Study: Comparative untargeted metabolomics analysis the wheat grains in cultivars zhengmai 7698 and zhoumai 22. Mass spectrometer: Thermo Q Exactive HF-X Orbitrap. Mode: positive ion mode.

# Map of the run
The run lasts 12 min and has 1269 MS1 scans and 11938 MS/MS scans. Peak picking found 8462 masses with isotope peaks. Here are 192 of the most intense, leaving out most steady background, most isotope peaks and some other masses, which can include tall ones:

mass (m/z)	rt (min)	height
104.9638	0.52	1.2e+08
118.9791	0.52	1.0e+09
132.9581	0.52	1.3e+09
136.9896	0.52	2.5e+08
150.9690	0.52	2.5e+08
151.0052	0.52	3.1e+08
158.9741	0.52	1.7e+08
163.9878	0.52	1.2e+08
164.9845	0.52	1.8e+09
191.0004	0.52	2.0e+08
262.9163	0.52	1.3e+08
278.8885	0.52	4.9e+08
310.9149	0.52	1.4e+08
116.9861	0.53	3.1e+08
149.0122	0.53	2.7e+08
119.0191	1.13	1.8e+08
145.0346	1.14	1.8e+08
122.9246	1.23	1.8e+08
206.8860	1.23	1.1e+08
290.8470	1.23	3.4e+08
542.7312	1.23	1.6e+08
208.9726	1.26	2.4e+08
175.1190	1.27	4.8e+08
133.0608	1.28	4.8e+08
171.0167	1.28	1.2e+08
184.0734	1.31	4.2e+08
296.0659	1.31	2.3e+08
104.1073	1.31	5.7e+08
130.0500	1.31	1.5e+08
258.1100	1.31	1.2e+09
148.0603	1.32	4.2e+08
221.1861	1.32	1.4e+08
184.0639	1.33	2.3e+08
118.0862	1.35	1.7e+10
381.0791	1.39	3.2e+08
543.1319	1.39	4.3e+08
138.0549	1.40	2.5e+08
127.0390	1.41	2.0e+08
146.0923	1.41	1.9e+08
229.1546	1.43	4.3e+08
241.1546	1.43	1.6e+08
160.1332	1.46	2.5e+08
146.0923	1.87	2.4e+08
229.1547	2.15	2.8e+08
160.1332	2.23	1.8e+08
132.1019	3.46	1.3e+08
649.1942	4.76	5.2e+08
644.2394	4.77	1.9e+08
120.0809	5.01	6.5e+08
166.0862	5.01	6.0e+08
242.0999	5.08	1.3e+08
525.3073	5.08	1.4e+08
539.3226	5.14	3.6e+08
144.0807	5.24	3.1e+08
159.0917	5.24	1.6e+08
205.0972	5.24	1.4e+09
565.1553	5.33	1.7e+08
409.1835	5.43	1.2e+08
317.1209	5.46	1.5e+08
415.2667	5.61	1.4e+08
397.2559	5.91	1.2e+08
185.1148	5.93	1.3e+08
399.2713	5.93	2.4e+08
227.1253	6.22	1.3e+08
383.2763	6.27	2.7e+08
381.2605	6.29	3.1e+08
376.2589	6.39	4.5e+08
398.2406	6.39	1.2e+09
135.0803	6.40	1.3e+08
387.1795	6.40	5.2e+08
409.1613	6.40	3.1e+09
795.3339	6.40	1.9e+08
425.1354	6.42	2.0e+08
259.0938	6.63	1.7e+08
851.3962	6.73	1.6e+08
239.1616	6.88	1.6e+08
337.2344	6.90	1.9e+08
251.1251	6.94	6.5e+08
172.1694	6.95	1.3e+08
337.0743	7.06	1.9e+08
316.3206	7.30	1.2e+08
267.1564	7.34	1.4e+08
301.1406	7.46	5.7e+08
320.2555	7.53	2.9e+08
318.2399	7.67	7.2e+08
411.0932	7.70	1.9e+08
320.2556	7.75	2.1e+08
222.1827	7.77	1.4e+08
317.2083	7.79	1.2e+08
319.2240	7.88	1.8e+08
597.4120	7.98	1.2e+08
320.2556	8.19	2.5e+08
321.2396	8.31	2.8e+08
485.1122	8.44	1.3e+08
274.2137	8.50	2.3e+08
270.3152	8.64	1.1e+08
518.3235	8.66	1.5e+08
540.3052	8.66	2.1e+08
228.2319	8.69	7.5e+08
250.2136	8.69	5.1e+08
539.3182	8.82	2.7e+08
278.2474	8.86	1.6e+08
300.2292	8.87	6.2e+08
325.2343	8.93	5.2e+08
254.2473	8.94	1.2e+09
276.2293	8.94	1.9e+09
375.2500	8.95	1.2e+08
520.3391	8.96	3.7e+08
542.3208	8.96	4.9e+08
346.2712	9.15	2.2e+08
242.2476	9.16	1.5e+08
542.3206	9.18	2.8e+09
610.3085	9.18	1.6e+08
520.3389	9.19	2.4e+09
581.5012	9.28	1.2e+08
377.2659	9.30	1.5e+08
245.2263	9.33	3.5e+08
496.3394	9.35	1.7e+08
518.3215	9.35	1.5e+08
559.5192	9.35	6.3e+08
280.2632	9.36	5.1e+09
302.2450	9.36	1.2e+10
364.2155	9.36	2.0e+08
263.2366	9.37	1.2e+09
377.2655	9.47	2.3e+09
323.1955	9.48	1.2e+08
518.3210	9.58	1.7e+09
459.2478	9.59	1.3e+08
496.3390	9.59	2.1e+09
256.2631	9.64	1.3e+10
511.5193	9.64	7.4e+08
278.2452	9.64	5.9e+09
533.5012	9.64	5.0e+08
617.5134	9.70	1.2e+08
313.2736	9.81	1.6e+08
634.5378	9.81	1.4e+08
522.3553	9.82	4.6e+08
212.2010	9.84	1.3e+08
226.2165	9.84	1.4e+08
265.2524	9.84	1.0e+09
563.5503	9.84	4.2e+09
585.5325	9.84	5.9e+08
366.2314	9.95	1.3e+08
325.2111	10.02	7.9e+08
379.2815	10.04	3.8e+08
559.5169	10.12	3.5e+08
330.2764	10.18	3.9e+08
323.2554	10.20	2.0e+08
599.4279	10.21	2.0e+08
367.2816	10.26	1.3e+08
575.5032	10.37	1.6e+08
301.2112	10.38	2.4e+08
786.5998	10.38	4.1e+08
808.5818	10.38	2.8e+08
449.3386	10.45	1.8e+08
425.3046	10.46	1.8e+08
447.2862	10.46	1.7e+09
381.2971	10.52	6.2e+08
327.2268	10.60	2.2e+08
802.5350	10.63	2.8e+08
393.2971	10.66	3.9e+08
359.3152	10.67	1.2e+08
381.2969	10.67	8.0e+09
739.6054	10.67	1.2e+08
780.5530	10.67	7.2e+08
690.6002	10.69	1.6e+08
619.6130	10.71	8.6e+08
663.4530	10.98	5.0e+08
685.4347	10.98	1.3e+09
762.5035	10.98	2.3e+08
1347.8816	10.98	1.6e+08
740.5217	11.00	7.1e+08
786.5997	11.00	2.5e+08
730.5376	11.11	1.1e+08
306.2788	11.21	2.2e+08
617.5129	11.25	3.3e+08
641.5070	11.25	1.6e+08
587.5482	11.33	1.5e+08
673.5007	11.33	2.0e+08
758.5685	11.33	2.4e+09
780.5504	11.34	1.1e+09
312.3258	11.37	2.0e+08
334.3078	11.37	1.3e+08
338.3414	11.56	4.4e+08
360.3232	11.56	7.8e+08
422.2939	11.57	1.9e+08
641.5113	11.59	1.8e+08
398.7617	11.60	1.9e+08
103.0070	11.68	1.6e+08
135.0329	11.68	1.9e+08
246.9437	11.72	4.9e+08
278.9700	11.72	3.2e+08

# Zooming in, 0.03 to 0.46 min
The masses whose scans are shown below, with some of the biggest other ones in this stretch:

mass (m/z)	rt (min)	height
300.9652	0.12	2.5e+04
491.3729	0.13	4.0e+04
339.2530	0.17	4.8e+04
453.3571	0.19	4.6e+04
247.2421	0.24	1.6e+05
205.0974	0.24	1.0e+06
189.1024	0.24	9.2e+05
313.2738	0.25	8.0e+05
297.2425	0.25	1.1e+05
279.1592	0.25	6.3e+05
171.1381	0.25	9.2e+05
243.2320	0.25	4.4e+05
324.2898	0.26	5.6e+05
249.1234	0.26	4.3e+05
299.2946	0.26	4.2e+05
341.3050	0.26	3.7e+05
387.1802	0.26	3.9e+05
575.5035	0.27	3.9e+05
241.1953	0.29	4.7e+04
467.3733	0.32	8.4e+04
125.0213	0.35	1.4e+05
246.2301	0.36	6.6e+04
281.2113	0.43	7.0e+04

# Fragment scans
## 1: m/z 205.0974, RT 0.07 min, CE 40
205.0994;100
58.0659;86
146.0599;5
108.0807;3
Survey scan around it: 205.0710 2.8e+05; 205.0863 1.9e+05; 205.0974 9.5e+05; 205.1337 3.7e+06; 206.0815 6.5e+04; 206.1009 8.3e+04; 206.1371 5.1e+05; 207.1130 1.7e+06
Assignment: Composition C11H13N2O2+; not identified further.
Peaks:
  58.0659 = C3H8N+
  108.0807 = C7H10N+
  146.0599 = C9H8NO+
  205.0994 = C11H13N2O2+ precursor

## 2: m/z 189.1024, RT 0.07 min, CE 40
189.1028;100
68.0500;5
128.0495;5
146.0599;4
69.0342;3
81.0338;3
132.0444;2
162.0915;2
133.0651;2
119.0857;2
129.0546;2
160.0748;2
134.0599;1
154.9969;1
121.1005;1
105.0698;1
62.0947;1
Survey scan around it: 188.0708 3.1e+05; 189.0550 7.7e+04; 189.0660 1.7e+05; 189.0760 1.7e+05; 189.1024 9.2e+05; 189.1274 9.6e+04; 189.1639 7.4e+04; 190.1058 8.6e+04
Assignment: Ion formula probably C11H13N2O+.
Peaks:
  68.0500 = C4H6N+
  69.0342 = C4H5O+
  81.0338 = C5H5O+
  105.0698 = C8H9+
  119.0857 = C9H11+
  121.1005 = C9H13+
  128.0495 = C9H6N+
  132.0444 = C8H6NO+
  133.0651 = C9H9O+
  134.0599 = C8H8NO+
  146.0599 = C9H8NO+
  162.0915 = C10H12NO+
  189.1028 = C11H13N2O+ precursor

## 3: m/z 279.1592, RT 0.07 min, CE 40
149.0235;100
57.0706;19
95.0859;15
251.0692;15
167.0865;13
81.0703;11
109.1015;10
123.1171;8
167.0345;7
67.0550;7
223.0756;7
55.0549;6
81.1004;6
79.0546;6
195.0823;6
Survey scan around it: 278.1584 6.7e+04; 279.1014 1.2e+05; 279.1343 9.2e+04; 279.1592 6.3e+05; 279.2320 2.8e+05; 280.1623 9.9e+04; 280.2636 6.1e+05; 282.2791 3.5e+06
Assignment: Ion C16H23O4+, likely [M+H]+ of C16H22O4; structure open. The spectrum may be mixed.
Peaks:
  55.0549 = C4H7+
  57.0706 = C4H9+
  67.0550 = C5H7+
  79.0546 = C6H7+
  81.0703 = C6H9+
  95.0859 = C7H11+
  109.1015 = C8H13+
  123.1171 = C9H15+
  149.0235 = C8H5O3+
  167.0345 = C8H7O4+
  167.0865 = C13H11+

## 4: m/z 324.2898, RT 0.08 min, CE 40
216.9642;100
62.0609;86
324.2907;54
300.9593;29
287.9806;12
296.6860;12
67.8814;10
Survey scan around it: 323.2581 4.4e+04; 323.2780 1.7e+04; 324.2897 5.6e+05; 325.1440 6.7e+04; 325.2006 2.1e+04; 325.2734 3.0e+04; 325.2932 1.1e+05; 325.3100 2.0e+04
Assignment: [M+H]+ of NAE 18:2, C20H37NO2 (rule-based lipid annotation).
Peaks:
  62.0609 = C2H8NO+
  324.2907 = C20H38NO2+ precursor

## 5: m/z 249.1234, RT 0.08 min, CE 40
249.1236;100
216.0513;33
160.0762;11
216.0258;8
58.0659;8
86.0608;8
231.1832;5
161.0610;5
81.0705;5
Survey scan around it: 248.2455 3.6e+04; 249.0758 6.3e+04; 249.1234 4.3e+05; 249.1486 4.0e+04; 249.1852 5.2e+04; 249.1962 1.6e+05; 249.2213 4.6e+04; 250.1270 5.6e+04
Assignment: Composition C13H17N2O3+; not identified further. This scan alone may not settle the call. The spectrum may be mixed.

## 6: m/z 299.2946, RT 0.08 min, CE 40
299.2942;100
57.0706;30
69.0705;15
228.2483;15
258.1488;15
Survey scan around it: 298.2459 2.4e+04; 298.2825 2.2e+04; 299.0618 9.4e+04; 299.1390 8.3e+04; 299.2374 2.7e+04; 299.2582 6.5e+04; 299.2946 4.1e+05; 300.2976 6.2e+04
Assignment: Composition C19H39O2+; not identified further.
Possible structures for C19H38O2 [M+H]+ (probability):
  Methyl stearate, CCCCCCCCCCCCCCCCCC(=O)OC 0.34
  pristanate, CC(C)CCCC(C)CCCC(C)CCCC(C)C(=O)O 0.14
  FA 19:0, CCCCCCCCCCCCCCCCCCC(=O)O 0.13
  other 0.39
Peaks:
  57.0706 = C4H9+
  69.0705 = C5H9+
  299.2942 = C19H39O2+ precursor

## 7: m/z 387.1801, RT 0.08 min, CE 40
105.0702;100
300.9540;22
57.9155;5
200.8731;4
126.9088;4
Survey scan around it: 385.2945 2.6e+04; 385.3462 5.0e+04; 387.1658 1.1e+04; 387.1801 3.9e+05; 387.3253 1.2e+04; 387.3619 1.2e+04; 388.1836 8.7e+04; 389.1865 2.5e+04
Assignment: Ion formula probably C22H27O6+. This scan alone may not settle the call.
Possible structures for C22H26O6 [M+H]+ (probability):
  Cc1ccc(C2OC3COC(c4ccc(C)cc4)OC3C(C(O)CO)O2)cc1 0.29
  other 0.71
Peaks:
  105.0702 = C8H9+

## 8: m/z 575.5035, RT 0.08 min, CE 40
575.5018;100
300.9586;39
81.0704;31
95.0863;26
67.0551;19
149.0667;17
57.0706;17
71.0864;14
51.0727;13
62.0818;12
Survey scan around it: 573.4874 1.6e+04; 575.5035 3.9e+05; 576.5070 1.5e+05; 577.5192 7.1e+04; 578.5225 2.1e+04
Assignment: Ion formula probably C37H67O4+. This scan alone may not settle the call.
Peaks:
  57.0706 = C4H9+
  67.0551 = C5H7+
  71.0864 = C5H11+
  81.0704 = C6H9+
  95.0863 = C7H11+
  575.5018 = C37H67O4+ precursor

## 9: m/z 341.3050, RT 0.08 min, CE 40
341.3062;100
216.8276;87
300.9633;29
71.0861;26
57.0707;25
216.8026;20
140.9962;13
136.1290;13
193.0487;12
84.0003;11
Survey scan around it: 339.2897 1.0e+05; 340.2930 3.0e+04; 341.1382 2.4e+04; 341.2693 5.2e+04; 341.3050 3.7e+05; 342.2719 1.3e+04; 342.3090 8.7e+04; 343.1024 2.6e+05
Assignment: Ion formula probably C21H41O3+. Much of the strong signal is not assigned to this ion.

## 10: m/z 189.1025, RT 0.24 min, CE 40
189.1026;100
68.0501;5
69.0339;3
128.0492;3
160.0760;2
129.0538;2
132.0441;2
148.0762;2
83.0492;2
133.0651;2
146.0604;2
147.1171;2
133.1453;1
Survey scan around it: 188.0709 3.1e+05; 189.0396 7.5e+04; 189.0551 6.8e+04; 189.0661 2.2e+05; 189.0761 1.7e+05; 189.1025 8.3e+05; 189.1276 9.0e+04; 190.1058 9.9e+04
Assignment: Ion formula probably C11H13N2O+.
Peaks:
  68.0501 = C4H6N+
  69.0339 = C4H5O+
  83.0492 = C5H7O+
  128.0492 = C9H6N+
  132.0441 = C8H6NO+
  133.0651 = C9H9O+
  146.0604 = C9H8NO+
  148.0762 = C9H10NO+
  160.0760 = C10H10NO+
  189.1026 = C11H13N2O+ precursor

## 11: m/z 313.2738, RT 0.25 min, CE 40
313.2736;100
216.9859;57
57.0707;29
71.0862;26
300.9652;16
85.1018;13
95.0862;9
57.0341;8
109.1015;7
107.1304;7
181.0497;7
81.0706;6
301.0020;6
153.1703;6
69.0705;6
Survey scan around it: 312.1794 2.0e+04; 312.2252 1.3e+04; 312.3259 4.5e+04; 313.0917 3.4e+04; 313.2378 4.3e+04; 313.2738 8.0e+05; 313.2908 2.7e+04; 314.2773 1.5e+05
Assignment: Composition C19H37O3+; not identified further.
Peaks:
  57.0341 = C3H5O+
  57.0707 = C4H9+
  69.0705 = C5H9+
  71.0862 = C5H11+
  81.0706 = C6H9+
  85.1018 = C6H13+
  95.0862 = C7H11+
  109.1015 = C8H13+
  313.2736 = C19H37O3+ precursor

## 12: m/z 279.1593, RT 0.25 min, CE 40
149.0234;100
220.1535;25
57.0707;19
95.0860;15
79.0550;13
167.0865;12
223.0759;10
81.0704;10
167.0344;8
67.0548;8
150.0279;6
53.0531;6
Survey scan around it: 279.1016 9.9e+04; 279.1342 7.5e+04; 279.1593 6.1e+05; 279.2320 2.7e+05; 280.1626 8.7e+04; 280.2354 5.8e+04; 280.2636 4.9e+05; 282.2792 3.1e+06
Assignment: Ion C16H23O4+, likely [M+H]+ of C16H22O4; structure open. Likely class: Benzene and substituted derivatives.
Peaks:
  57.0707 = C4H9+
  67.0548 = C5H7+
  79.0550 = C6H7+
  81.0704 = C6H9+
  95.0860 = C7H11+
  149.0234 = C8H5O3+
  167.0344 = C8H7O4+
  167.0865 = C13H11+

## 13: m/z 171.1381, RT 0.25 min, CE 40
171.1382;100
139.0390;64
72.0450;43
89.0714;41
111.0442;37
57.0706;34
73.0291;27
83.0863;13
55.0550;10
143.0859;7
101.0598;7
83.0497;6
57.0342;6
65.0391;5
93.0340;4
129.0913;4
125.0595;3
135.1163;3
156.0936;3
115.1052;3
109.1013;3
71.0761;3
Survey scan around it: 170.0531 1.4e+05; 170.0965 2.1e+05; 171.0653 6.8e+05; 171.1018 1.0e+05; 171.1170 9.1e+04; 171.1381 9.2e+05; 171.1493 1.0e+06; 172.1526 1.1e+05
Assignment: Ion C10H19O2+, likely [M+H]+ of C10H18O2; structure open. The spectrum may be mixed.

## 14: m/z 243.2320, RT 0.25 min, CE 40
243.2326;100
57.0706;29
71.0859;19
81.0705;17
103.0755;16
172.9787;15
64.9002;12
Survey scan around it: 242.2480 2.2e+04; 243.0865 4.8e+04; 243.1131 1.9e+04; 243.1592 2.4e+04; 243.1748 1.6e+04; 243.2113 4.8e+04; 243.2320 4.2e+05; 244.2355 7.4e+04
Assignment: Ion C15H31O2+, likely [M+H]+ of C15H30O2; structure open.
Possible structures for C15H30O2 [M+H]+ (probability):
  Methyl tetradecanoate, CCCCCCCCCCCCCC(=O)OC 0.49
  Pentadecanoic acid, CCCCCCCCCCCCCCC(=O)O 0.09
  other 0.42
Peaks:
  57.0706 = C4H9+
  71.0859 = C5H11+
  81.0705 = C6H9+
  103.0755 = C5H11O2+
  243.2326 = C15H31O2+ precursor

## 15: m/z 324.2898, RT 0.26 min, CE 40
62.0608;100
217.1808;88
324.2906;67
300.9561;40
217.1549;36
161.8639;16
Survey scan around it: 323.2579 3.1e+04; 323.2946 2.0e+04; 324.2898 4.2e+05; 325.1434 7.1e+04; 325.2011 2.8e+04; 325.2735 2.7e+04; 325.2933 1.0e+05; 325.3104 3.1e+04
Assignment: Fragments are those of a N-acylethanolamine. Mass fits NAE 18:2, C20H37NO2, as [M+H]+.
Peaks:
  62.0608 = C2H8NO+
  324.2906 = C20H38NO2+ precursor

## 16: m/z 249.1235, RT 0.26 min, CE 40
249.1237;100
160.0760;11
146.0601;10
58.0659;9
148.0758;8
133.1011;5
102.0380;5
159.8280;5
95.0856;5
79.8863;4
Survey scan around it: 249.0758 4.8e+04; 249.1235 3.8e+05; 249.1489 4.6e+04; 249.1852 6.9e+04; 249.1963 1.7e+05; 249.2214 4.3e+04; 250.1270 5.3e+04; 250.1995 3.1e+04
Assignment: Ion formula probably C13H17N2O3+. The spectrum may be mixed.
Possible structures for C13H16N2O3 [M+H]+ (probability):
  Indorenate, COC(=O)C(CN)c1c[nH]c2ccc(OC)cc12 0.27
  COC(=O)N1CC2CC(C1)c1cccc(=O)n1C2 0.06
  O=C(O)CN1CC2CC(C1)c1cccc(=O)n1C2 0.05
  CC(=O)ON1CC2CC(C1)c1cccc(=O)n1C2 0.03
  other 0.59
Peaks:
  58.0659 = C3H8N+
  95.0856 = C7H11+
  133.1011 = C10H13+
  146.0601 = C9H8NO+
  148.0758 = C9H10NO+
  160.0760 = C10H10NO+
  249.1237 = C13H17N2O3+ precursor

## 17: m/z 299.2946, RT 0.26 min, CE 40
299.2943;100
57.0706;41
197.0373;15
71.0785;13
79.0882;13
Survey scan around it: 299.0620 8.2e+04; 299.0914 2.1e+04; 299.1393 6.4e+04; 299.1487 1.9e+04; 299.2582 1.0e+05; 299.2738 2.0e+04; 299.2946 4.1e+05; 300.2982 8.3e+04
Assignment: Composition C19H39O2+; not identified further.

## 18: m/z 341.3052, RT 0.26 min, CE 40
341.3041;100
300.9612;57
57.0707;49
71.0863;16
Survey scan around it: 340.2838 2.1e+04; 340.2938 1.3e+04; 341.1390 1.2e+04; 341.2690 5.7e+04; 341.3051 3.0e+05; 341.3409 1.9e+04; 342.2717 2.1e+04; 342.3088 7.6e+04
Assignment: Ion formula probably C21H41O3+.
Peaks:
  57.0707 = C4H9+
  71.0863 = C5H11+
  341.3041 = C21H41O3+ precursor

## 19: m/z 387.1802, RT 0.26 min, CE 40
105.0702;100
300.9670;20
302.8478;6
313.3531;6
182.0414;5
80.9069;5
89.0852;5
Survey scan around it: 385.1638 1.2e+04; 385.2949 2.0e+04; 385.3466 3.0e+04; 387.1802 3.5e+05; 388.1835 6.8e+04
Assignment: Ion C22H27O6+, likely [M+H]+ of C22H26O6; structure open. This scan alone may not settle the call.
Possible structures for C22H26O6 [M+H]+ (probability):
  Cc1ccc(C2OC3COC(c4ccc(C)cc4)OC3C(C(O)CO)O2)cc1 0.40
  other 0.60
Peaks:
  105.0702 = C8H9+

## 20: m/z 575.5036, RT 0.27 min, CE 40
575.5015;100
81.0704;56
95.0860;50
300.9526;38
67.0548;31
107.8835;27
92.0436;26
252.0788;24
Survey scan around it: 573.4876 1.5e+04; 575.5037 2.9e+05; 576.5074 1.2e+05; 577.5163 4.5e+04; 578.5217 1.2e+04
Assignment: Ion formula probably C37H67O4+. This scan alone may not settle the call.
Peaks:
  67.0548 = C5H7+
  81.0704 = C6H9+
  95.0860 = C7H11+
  575.5015 = C37H67O4+ precursor

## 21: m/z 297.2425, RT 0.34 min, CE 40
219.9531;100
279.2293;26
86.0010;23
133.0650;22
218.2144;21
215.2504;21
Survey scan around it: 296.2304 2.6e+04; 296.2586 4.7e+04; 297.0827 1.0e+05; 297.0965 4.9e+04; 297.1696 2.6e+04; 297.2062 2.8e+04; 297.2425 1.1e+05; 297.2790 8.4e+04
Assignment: Ion formula probably C18H33O3+. This scan alone may not settle the call. Much of the strong signal is not assigned to this ion. The spectrum may be mixed.

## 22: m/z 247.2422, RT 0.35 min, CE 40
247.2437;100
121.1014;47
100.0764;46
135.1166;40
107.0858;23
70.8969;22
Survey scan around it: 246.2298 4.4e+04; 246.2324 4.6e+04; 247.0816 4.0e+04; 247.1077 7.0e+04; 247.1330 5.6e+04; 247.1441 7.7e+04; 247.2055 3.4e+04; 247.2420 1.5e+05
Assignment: Composition C18H31+; not identified further.
Peaks:
  107.0858 = C8H11+
  121.1014 = C9H13+
  135.1166 = C10H15+
  247.2437 = C18H31+ precursor

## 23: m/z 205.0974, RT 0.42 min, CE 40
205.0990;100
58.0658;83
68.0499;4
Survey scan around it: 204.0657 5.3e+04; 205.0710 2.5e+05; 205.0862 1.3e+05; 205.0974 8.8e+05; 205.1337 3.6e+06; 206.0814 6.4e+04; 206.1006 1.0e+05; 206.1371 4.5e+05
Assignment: Composition C11H13N2O2+; not identified further.
Peaks:
  58.0658 = C3H8N+
  68.0499 = C4H6N+
  205.0990 = C11H13N2O2+ precursor

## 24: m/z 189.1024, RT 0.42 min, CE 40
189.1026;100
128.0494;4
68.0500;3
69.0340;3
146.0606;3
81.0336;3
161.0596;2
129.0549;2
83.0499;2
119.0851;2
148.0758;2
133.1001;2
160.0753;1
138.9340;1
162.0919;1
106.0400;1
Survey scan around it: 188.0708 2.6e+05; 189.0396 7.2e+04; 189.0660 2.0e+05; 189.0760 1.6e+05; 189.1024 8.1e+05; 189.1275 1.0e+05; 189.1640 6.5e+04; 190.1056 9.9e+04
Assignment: Ion formula probably C11H13N2O+.
Peaks:
  68.0500 = C4H6N+
  69.0340 = C4H5O+
  81.0336 = C5H5O+
  83.0499 = C5H7O+
  119.0851 = C9H11+
  128.0494 = C9H6N+
  146.0606 = C9H8NO+
  148.0758 = C9H10NO+
  160.0753 = C10H10NO+
  162.0919 = C10H12NO+
  189.1026 = C11H13N2O+ precursor

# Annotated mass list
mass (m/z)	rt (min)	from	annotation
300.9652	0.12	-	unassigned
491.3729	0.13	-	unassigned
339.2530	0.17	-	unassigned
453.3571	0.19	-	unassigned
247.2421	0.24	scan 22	C18H31+
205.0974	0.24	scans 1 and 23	C11H13N2O2+
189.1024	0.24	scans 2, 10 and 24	tentatively C11H13N2O+
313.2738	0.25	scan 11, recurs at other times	C19H37O3+ (perhaps background, or a peak's tail)
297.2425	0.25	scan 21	tentatively C18H33O3+ (the spectrum may be mixed)
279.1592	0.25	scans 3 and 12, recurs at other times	probably C16H22O4 [M+H]+ (the spectrum may be mixed) (perhaps background, or a peak's tail)
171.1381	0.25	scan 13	probably C10H18O2 [M+H]+ (the spectrum may be mixed)
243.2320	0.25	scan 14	probably C15H30O2 [M+H]+
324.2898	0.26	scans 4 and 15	NAE 18:2, C20H37NO2 [M+H]+
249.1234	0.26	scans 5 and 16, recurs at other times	probably C13H17N2O3+ (the spectrum may be mixed) (perhaps background, or a peak's tail)
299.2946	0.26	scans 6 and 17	C19H39O2+
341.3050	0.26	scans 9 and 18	tentatively C21H41O3+ (the spectrum may be mixed)
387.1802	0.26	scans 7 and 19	probably C22H26O6 [M+H]+
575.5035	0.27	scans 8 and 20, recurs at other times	tentatively C37H67O4+ (perhaps background, or a peak's tail)
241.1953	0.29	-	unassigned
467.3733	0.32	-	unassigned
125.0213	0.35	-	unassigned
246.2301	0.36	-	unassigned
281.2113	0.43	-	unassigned